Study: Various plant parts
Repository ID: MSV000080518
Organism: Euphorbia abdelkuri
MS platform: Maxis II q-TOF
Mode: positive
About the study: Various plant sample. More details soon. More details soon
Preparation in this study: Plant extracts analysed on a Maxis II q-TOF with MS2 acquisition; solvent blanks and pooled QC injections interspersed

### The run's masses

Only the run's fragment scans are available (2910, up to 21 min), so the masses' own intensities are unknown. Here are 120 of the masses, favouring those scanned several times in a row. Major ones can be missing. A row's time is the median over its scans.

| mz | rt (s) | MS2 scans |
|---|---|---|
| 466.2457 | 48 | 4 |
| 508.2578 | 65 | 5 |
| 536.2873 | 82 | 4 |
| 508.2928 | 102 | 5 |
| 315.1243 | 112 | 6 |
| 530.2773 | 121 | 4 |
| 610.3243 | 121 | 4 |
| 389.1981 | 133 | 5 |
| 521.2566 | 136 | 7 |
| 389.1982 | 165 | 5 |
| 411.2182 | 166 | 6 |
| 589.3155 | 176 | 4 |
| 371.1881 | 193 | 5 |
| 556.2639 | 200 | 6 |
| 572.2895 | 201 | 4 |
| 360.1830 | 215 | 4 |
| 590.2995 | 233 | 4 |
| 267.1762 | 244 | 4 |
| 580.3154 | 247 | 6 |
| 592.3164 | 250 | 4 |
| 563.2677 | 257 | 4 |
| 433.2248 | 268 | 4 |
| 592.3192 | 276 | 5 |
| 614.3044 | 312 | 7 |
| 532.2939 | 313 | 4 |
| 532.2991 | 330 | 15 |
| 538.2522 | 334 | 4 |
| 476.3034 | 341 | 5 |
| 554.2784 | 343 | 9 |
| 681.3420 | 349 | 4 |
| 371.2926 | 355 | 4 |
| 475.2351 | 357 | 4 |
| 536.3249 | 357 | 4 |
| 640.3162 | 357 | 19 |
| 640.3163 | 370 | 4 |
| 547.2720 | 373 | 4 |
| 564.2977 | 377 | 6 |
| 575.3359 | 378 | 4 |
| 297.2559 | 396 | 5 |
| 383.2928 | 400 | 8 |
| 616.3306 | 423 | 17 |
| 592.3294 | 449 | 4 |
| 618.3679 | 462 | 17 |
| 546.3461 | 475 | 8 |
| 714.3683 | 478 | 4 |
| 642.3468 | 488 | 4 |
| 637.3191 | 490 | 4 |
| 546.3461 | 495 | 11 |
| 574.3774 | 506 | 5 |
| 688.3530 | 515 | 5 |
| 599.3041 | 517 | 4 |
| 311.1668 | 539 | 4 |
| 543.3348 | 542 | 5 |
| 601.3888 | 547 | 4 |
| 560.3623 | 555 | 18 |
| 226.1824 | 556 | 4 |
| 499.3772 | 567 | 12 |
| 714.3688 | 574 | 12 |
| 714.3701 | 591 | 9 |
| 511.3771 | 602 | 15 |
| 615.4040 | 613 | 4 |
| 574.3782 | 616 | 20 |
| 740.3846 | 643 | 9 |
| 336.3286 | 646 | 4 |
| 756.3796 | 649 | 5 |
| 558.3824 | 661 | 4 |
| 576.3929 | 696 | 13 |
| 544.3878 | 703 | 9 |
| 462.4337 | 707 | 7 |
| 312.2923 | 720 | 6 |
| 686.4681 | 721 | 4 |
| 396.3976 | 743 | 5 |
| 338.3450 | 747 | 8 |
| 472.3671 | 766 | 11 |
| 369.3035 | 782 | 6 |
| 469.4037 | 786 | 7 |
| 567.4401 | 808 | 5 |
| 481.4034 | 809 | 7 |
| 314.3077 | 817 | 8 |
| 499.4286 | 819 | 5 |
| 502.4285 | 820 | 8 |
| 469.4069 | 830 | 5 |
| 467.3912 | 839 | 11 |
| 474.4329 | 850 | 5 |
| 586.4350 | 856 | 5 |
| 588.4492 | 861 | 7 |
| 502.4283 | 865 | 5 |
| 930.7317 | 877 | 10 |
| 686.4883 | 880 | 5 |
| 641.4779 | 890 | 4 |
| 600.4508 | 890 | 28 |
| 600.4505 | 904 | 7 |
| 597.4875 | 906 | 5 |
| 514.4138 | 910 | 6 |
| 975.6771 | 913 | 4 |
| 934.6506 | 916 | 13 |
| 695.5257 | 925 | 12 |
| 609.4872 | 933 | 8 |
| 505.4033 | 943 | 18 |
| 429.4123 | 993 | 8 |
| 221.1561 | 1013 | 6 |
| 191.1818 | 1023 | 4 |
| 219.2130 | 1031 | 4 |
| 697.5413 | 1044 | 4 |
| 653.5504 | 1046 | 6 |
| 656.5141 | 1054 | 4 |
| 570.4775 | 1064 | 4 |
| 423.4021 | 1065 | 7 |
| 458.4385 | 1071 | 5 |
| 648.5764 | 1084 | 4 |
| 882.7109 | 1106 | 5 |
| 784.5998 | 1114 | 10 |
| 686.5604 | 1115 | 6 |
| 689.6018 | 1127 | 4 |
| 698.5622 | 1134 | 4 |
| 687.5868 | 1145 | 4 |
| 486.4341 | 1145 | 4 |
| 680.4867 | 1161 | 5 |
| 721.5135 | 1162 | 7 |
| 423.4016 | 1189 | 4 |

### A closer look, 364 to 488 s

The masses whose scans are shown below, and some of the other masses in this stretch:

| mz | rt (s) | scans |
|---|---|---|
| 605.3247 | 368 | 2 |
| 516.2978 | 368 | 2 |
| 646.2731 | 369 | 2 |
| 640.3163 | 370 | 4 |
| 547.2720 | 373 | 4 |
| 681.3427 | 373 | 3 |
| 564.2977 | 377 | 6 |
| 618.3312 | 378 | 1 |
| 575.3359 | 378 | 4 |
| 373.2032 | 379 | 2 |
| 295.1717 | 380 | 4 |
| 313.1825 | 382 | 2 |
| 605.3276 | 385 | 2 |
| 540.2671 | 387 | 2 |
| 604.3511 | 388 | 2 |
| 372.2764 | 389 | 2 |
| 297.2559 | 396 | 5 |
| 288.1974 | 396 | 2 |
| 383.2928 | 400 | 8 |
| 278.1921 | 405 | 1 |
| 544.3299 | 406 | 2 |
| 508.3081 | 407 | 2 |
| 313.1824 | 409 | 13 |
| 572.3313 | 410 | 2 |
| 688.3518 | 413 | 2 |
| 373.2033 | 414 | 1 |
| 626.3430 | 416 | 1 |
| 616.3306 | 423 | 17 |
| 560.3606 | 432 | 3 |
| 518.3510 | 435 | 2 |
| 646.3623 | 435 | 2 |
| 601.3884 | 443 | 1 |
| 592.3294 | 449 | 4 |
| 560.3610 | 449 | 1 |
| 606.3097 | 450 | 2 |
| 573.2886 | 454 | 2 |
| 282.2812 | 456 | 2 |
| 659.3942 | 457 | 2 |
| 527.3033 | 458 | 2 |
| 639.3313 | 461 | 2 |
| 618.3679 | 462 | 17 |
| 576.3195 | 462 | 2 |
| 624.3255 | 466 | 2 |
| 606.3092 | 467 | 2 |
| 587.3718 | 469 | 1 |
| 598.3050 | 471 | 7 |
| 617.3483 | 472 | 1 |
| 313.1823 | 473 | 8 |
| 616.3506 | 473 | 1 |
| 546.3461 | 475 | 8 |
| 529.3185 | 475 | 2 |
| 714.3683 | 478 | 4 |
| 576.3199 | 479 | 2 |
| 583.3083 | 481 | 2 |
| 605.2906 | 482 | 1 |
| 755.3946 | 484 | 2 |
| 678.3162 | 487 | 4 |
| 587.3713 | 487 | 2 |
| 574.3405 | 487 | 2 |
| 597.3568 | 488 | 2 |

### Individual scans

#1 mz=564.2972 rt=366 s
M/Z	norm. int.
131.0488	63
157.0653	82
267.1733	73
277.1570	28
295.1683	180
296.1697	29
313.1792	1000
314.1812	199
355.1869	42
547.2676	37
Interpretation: Fragment formulas: 313.1792 C20H25O3+, 267.1733 C19H23O+, 157.0653 C11H9O+, 131.0488 C9H7O+. Best ion formula, uncertain: C33H42NO7+.

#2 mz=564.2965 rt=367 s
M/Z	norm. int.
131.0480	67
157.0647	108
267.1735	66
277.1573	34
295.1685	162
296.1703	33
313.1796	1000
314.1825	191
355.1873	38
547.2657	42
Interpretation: Fragments: 547.2657 C33H39O7+, 313.1796 C20H25O3+, 267.1735 C19H23O+, 157.0647 C11H9O+, 131.0480 C9H7O+. Best ion formula, uncertain: C33H42NO7+.

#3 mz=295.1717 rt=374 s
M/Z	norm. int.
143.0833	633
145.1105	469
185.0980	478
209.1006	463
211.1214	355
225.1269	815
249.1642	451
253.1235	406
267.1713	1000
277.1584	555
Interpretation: Best ion formula, uncertain: C20H23O2+. A better scan would help confirm this.

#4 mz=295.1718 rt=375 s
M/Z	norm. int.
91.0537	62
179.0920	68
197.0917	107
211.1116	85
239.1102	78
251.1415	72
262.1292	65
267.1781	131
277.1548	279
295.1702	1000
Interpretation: Best ion formula, uncertain: C20H23O2+. A better scan would help confirm this.

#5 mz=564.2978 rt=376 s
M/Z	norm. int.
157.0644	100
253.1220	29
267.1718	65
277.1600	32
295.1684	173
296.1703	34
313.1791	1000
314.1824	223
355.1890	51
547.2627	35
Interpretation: Fragment formulas: 355.1890 C22H27O4+, 313.1791 C20H25O3+, 267.1718 C19H23O+, 157.0644 C11H9O+. Best ion formula, uncertain: C33H42NO7+.

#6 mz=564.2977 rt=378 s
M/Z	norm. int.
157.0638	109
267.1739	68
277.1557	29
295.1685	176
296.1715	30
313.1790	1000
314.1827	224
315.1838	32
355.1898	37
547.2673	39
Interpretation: Assigned product ions: 313.1790 C20H25O3+, 267.1739 C19H23O+, 157.0638 C11H9O+. Best ion formula, uncertain: C33H42NO7+.

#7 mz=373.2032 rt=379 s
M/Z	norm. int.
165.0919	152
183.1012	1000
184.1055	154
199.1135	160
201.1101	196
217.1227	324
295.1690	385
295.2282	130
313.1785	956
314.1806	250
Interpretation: Peaks explained: 217.1227 C14H17O2+, 199.1135 C14H15O+, 183.1012 C10H15O3+, 165.0919 C10H13O2+. Best ion formula, uncertain: C20H30NaO5+.

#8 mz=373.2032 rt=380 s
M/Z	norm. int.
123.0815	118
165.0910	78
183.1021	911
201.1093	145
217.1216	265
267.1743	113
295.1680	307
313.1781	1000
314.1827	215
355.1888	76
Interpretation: Peaks explained: 201.1093 C8H18NaO4+, 183.1021 C10H15O3+, 165.0910 C10H13O2+, 123.0815 C8H11O+. Best ion formula, uncertain: C20H30NaO5+.

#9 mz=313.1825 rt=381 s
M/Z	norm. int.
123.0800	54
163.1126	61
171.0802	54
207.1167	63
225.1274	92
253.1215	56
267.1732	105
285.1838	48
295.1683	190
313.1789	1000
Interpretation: Fragment formulas: 267.1732 C19H23O+, 253.1215 C17H17O2+, 225.1274 C16H17O+, 207.1167 C16H15+, 171.0802 C12H11O+, 163.1126 C11H15O+. Best ion formula, uncertain: C20H25O3+.

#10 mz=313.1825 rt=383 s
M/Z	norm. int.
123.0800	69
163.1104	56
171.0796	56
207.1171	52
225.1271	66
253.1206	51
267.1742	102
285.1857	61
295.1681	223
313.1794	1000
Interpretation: Best ion formula, uncertain: C20H25O3+.

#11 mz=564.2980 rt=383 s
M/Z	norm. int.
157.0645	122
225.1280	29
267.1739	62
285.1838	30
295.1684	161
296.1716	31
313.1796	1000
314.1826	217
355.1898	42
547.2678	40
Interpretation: Best ion formula, uncertain: C33H42NO7+.

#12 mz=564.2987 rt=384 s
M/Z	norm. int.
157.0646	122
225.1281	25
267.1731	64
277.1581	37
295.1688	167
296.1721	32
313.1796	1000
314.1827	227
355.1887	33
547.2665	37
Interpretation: Assigned product ions: 313.1796 C20H25O3+, 267.1731 C19H23O+, 157.0646 C11H9O+. Best ion formula, uncertain: C33H42NO7+.

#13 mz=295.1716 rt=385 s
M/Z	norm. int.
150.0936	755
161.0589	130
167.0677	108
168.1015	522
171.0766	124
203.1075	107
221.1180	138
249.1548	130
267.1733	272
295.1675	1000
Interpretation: Best ion formula, uncertain: C20H23O2+. A better scan would help confirm this.

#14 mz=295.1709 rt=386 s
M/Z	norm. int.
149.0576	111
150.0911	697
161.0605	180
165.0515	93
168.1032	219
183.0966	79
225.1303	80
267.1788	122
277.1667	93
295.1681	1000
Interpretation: Best ion formula, uncertain: C20H23O2+. A better scan would help confirm this.

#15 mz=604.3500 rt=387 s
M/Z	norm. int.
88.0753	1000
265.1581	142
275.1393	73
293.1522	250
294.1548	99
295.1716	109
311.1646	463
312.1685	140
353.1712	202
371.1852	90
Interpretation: Tentative formulas, best first: C33H50NO9+, score 0.14. Small ions: 88.0753 C4H10NO+.

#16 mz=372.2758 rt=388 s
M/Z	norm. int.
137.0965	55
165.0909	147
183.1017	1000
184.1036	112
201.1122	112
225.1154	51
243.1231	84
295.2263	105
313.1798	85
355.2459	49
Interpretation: Tentative formulas, best first: C20H38NO5+, score 0.75. Under C20H38NO5+: peaks explained: 201.1122 C10H17O4+, 183.1017 C10H15O3+, 165.0909 C10H13O2+.

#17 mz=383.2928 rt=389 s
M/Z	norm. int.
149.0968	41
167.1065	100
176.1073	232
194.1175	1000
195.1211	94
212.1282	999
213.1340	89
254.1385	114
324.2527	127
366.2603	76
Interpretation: Peaks explained: 212.1282 C11H18NO3+, 194.1175 C11H16NO2+. Best ion formula, uncertain: C21H39N2O4+.

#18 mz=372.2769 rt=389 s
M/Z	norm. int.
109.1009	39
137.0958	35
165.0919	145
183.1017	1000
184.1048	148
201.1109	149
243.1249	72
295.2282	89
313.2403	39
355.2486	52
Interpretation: Tentative formulas, best first: C20H38NO5+, score 0.41.

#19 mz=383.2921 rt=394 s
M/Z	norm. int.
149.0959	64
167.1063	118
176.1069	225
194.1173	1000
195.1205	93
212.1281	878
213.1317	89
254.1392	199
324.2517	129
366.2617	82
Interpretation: Assigned product ions: 212.1281 C11H18NO3+, 194.1173 C11H16NO2+. Best ion formula, uncertain: C21H39N2O4+.

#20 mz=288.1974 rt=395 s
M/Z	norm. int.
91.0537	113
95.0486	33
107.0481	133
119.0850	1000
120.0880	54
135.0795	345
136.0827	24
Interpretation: Assigned product ions: 135.0795 C9H11O+, 119.0850 C9H11+, 107.0481 C7H7O+. Likely formula C18H22O2 ([M+NH4]+, ion C18H26NO2+). Class: Benzene and substituted derivatives.
Structure candidates for C18H22O2 [M+NH4]+, most likely first:
  Dicumyl peroxide, CC(C)(OOC(C)(C)c1ccccc1)c1ccccc1, p=0.10
  none of these, p=0.90

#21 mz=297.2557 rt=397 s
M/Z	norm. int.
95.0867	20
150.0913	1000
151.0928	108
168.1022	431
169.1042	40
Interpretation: Fragments: 168.1022 C9H14NO2+, 150.0913 C9H12NO+. Likely formula C17H29NO2 ([M+NH4]+, ion C17H33N2O2+).

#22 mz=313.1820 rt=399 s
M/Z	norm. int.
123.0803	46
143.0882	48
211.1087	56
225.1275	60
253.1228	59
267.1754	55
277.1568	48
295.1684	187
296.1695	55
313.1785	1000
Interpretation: Composition C20H25O3+; not identified further. A better scan would help confirm this.

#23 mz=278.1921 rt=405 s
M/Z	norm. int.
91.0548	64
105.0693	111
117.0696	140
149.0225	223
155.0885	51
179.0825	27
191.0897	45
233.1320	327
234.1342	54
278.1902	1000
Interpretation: Best ion formula, uncertain: C20H24N+. A better scan would help confirm this.

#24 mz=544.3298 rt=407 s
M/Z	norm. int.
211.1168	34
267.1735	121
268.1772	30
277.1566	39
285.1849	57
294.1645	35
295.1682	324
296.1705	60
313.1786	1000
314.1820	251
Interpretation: Fragments: 313.1786 C20H25O3+, 285.1849 C19H25O2+, 267.1735 C19H23O+. Likely formula C31H42O7 ([M+NH4]+, ion C31H46NO7+). Class: Prenol lipids.

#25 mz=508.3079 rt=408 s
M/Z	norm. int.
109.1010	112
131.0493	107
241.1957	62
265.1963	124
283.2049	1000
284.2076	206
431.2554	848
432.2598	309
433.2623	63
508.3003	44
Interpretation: Peaks explained: 431.2554 C26H39O3S+, 283.2049 C20H27O+. Best ion formula, uncertain: C28H46NO5S+.

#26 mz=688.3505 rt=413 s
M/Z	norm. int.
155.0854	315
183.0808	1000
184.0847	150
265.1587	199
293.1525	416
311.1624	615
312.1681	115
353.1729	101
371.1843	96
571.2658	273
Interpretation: Fragments: 571.2658 C35H39O7+, 311.1624 C20H23O3+, 293.1525 C20H21O2+, 265.1587 C19H21O+, 183.0808 C13H11O+, 155.0854 C12H11+. Likely formula C40H46O9 ([M+NH4]+, ion C40H50NO9+). Class: Prenol lipids.

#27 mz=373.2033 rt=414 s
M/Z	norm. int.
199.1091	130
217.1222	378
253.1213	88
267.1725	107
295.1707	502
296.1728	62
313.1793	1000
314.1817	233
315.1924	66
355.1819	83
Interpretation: Fragment formulas: 313.1793 C20H25O3+, 217.1222 C14H17O2+. Best ion formula, uncertain: C22H29O5+.

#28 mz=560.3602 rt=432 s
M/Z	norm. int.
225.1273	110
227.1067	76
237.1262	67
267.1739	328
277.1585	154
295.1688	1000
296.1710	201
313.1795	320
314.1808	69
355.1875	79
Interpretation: Assigned ions: 313.1795 C20H25O3+, 277.1585 C20H21O+, 267.1739 C19H23O+. Likely formula C32H46O7 ([M+NH4]+, ion C32H50NO7+). Class: Prenol lipids.

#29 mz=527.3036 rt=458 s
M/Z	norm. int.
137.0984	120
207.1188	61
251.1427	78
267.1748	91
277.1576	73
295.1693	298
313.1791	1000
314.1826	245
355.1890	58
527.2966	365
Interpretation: Fragments: 313.1791 C20H25O3+, 267.1748 C19H23O+. Best ion formula, uncertain: C31H43O7+.

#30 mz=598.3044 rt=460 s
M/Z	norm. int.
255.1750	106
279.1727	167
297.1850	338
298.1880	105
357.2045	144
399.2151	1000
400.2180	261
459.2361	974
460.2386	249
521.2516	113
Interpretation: Best ion formula, uncertain: C31H45NNaO9+. Another ion of the same compound would help confirm this.

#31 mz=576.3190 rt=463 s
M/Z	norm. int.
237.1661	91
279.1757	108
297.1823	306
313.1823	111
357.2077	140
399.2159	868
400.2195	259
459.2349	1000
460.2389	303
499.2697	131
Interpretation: Fragments: 459.2349 C26H35O7+, 399.2159 C24H31O5+, 297.1823 C20H25O2+. Likely formula C31H42O9 ([M+NH4]+, ion C31H46NO9+).

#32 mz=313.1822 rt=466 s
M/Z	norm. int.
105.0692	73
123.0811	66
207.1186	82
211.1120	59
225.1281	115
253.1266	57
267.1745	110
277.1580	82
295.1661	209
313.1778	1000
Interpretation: Assigned ions: 267.1745 C19H23O+, 225.1281 C16H17O+. Best ion formula, uncertain: C20H25O3+.

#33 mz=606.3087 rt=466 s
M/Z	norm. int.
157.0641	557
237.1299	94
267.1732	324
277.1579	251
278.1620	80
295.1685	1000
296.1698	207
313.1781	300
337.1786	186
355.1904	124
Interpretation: Assigned ions: 267.1732 C19H23O+, 157.0641 C11H9O+. Likely formula C35H40O8 ([M+NH4]+, ion C35H44NO8+).

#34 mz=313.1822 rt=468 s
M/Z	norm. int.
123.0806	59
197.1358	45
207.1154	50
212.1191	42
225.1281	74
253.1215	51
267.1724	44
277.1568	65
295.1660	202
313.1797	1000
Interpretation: Assigned ions: 277.1568 C20H21O+, 225.1281 C16H17O+. Best ion formula, uncertain: C20H25O3+.

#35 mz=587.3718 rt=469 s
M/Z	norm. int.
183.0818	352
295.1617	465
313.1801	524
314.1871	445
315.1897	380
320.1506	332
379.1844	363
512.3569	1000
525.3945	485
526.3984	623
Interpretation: Best ion formula, uncertain: C33H51N2O7+. Another ion of the same compound would help confirm this.

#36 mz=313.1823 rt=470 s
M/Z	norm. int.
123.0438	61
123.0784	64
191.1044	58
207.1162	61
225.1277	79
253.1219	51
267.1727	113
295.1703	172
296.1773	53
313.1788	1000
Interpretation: Assigned ions: 267.1727 C19H23O+, 225.1277 C16H17O+, 207.1162 C16H15+, 123.0784 C8H11O+. Best ion formula, uncertain: C20H25O3+.

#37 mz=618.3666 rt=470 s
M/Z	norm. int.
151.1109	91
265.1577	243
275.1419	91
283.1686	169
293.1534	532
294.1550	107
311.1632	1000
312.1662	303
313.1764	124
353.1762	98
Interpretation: Tentative formulas, best first: C27H56NO14+, score 0.20; C34H52NO9+, score 0.10.

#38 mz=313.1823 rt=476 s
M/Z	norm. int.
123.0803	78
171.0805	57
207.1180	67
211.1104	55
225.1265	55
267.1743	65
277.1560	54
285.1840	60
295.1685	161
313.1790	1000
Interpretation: Assigned ions: 285.1840 C19H25O2+, 267.1743 C19H23O+, 211.1104 C15H15O+, 207.1180 C16H15+, 171.0805 C12H11O+, 123.0803 C8H11O+. Best ion formula, uncertain: C20H25O3+.

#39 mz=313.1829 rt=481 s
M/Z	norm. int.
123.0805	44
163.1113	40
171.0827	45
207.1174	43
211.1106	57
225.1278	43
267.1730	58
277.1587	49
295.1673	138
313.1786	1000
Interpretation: Assigned ions: 277.1587 C20H21O+, 267.1730 C19H23O+, 225.1278 C16H17O+, 211.1106 C15H15O+, 207.1174 C16H15+, 123.0805 C8H11O+. Best ion formula, uncertain: C20H25O3+.

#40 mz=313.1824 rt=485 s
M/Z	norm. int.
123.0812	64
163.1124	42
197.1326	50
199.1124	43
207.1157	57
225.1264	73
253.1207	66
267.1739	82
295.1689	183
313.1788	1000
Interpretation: Best ion formula, uncertain: C20H25O3+.

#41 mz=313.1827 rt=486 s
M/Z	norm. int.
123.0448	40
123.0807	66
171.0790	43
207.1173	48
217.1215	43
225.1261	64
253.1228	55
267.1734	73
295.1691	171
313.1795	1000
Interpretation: Peaks explained: 267.1734 C19H23O+, 253.1228 C17H17O2+, 225.1261 C16H17O+, 123.0807 C8H11O+. Best ion formula, uncertain: C20H25O3+.

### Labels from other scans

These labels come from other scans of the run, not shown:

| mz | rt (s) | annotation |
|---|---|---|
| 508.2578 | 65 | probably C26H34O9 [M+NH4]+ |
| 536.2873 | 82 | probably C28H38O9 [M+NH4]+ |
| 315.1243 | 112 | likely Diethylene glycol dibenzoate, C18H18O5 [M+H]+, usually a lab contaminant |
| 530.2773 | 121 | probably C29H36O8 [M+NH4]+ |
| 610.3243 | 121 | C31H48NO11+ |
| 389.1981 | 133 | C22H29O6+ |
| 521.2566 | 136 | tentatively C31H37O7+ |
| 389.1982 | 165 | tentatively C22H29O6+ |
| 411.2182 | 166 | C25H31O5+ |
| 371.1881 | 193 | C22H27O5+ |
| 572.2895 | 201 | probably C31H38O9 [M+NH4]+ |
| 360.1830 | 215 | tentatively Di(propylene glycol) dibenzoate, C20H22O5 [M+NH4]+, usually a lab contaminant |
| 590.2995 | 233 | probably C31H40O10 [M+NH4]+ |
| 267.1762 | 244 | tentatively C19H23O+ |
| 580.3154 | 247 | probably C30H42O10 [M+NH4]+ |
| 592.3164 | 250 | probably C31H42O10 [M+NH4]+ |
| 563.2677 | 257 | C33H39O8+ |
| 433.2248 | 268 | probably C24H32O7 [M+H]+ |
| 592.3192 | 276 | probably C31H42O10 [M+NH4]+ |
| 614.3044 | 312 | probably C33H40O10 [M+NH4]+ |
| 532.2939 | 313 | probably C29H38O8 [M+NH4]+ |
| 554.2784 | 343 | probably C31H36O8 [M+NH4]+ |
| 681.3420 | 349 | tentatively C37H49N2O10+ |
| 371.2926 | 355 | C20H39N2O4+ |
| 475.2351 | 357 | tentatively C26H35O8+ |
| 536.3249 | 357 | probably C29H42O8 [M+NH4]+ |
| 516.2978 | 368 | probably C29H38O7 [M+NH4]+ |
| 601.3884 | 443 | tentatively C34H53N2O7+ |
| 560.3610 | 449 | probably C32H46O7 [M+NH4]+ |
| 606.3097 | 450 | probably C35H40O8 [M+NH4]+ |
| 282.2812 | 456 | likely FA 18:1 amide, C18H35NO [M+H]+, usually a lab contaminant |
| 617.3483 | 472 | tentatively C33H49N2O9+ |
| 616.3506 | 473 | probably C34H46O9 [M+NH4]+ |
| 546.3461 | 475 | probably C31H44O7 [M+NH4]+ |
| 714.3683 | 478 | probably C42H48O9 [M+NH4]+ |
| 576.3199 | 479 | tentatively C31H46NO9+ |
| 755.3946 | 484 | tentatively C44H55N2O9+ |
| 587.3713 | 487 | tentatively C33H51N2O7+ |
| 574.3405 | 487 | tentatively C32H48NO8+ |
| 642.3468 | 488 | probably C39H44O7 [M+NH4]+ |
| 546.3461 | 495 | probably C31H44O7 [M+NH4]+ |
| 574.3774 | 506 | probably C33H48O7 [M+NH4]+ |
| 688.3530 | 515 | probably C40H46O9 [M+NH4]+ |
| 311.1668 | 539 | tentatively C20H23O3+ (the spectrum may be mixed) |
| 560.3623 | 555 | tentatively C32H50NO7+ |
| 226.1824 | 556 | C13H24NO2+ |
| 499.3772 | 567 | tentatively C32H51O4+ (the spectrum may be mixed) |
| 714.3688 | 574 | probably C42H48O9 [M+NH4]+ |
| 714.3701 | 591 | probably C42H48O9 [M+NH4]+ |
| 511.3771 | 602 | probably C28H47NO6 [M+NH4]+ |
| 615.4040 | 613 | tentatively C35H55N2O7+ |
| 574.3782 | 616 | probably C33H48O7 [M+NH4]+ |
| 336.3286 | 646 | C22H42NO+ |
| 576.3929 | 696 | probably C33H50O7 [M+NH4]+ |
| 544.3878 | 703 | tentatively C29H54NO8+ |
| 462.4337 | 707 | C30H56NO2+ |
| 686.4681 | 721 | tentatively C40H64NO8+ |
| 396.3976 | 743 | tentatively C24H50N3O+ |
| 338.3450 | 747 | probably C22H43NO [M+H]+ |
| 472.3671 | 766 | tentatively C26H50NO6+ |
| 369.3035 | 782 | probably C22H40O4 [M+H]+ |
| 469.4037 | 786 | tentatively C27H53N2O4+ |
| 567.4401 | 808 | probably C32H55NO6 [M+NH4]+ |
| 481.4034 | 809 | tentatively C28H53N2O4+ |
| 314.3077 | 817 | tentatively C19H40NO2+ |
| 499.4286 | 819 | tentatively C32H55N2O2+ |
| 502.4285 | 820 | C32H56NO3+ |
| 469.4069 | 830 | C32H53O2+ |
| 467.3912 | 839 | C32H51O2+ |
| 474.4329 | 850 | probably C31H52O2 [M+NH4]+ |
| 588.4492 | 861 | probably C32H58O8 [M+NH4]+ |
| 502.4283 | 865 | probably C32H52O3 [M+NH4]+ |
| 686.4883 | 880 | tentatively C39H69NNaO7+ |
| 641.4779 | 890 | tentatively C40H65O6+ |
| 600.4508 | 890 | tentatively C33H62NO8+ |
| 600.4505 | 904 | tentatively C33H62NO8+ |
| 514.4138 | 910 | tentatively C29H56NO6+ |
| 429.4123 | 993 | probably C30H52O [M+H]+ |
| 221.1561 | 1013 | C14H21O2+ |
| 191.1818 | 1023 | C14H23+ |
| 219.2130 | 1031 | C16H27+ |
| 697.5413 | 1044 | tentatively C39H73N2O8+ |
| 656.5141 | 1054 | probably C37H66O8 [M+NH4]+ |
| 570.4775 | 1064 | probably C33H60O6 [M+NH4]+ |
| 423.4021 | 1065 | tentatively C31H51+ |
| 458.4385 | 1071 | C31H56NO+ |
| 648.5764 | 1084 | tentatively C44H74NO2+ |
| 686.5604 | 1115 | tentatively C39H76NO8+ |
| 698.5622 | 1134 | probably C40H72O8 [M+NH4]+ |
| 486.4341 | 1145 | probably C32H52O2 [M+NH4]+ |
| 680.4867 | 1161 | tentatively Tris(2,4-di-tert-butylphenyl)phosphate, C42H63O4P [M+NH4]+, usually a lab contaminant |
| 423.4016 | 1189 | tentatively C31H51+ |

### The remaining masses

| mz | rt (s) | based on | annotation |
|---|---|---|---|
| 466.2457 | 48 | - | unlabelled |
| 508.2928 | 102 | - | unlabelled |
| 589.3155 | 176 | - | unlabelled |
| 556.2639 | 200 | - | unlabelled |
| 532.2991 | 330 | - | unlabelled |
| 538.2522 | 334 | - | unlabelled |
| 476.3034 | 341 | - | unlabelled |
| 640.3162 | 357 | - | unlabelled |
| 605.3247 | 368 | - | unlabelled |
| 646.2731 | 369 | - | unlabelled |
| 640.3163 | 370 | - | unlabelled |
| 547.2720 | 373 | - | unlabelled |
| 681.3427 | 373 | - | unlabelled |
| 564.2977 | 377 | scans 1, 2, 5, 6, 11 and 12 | tentatively C33H42NO7+ |
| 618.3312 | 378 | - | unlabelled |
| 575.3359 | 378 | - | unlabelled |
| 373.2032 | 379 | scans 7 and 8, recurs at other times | tentatively C20H30NaO5+ (perhaps background, or a peak's tail) |
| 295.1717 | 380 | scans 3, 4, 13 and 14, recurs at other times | tentatively C20H23O2+ (perhaps background, or a peak's tail) |
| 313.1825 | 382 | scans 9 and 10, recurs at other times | tentatively C20H25O3+ (perhaps background, or a peak's tail) |
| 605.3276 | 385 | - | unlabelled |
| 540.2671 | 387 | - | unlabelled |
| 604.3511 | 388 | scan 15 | unlabelled |
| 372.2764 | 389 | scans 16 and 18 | unlabelled |
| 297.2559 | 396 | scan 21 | probably C17H29NO2 [M+NH4]+ |
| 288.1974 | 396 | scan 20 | probably C18H22O2 [M+NH4]+ |
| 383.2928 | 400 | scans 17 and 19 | tentatively C21H39N2O4+ |
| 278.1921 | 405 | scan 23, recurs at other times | tentatively C20H24N+ (perhaps background, or a peak's tail) |
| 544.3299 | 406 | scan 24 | probably C31H42O7 [M+NH4]+ |
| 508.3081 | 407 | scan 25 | tentatively C28H46NO5S+ |
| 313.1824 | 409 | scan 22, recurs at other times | probably C20H25O3+ (perhaps background, or a peak's tail) |
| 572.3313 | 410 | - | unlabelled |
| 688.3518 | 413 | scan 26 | probably C40H46O9 [M+NH4]+ |
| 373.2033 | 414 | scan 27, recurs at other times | tentatively C22H29O5+ (perhaps background, or a peak's tail) |
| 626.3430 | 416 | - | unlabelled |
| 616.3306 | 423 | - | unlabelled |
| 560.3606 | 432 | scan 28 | probably C32H46O7 [M+NH4]+ |
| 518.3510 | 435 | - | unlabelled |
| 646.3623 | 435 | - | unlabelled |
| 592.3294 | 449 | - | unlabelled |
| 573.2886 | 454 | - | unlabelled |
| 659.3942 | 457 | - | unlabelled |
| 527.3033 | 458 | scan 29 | tentatively C31H43O7+ |
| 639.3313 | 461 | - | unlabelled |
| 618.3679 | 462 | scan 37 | unlabelled |
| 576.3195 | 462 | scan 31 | probably C31H42O9 [M+NH4]+ |
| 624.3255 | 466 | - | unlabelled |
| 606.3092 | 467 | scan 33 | probably C35H40O8 [M+NH4]+ |
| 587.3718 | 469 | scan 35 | tentatively C33H51N2O7+ |
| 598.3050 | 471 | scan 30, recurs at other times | tentatively C31H45NNaO9+ (perhaps background, or a peak's tail) |
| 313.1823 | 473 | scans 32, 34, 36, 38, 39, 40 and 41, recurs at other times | tentatively C20H25O3+ (perhaps background, or a peak's tail) |
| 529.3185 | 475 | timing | probably [M+H]+ of the molecule that gives 546.3461 (C31H44O7) |
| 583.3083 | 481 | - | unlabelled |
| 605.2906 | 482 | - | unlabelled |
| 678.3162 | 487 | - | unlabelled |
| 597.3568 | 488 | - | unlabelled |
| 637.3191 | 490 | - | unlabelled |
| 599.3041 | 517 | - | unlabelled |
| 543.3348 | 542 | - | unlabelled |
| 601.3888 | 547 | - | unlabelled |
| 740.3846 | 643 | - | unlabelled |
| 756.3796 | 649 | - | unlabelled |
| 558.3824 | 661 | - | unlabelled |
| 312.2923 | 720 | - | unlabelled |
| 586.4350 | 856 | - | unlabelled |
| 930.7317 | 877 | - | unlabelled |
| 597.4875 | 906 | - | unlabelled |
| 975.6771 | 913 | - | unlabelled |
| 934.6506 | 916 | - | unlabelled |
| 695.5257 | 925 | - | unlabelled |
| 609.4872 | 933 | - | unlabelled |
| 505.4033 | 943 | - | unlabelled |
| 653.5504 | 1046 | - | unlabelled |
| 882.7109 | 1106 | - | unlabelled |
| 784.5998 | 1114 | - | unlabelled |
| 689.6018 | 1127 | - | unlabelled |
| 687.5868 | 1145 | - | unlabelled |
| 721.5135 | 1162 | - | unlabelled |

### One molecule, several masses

- At 475 s, 2 masses probably come from one molecule, C31H44O7: 546.3461 [M+NH4]+ and 529.3185 [M+H]+.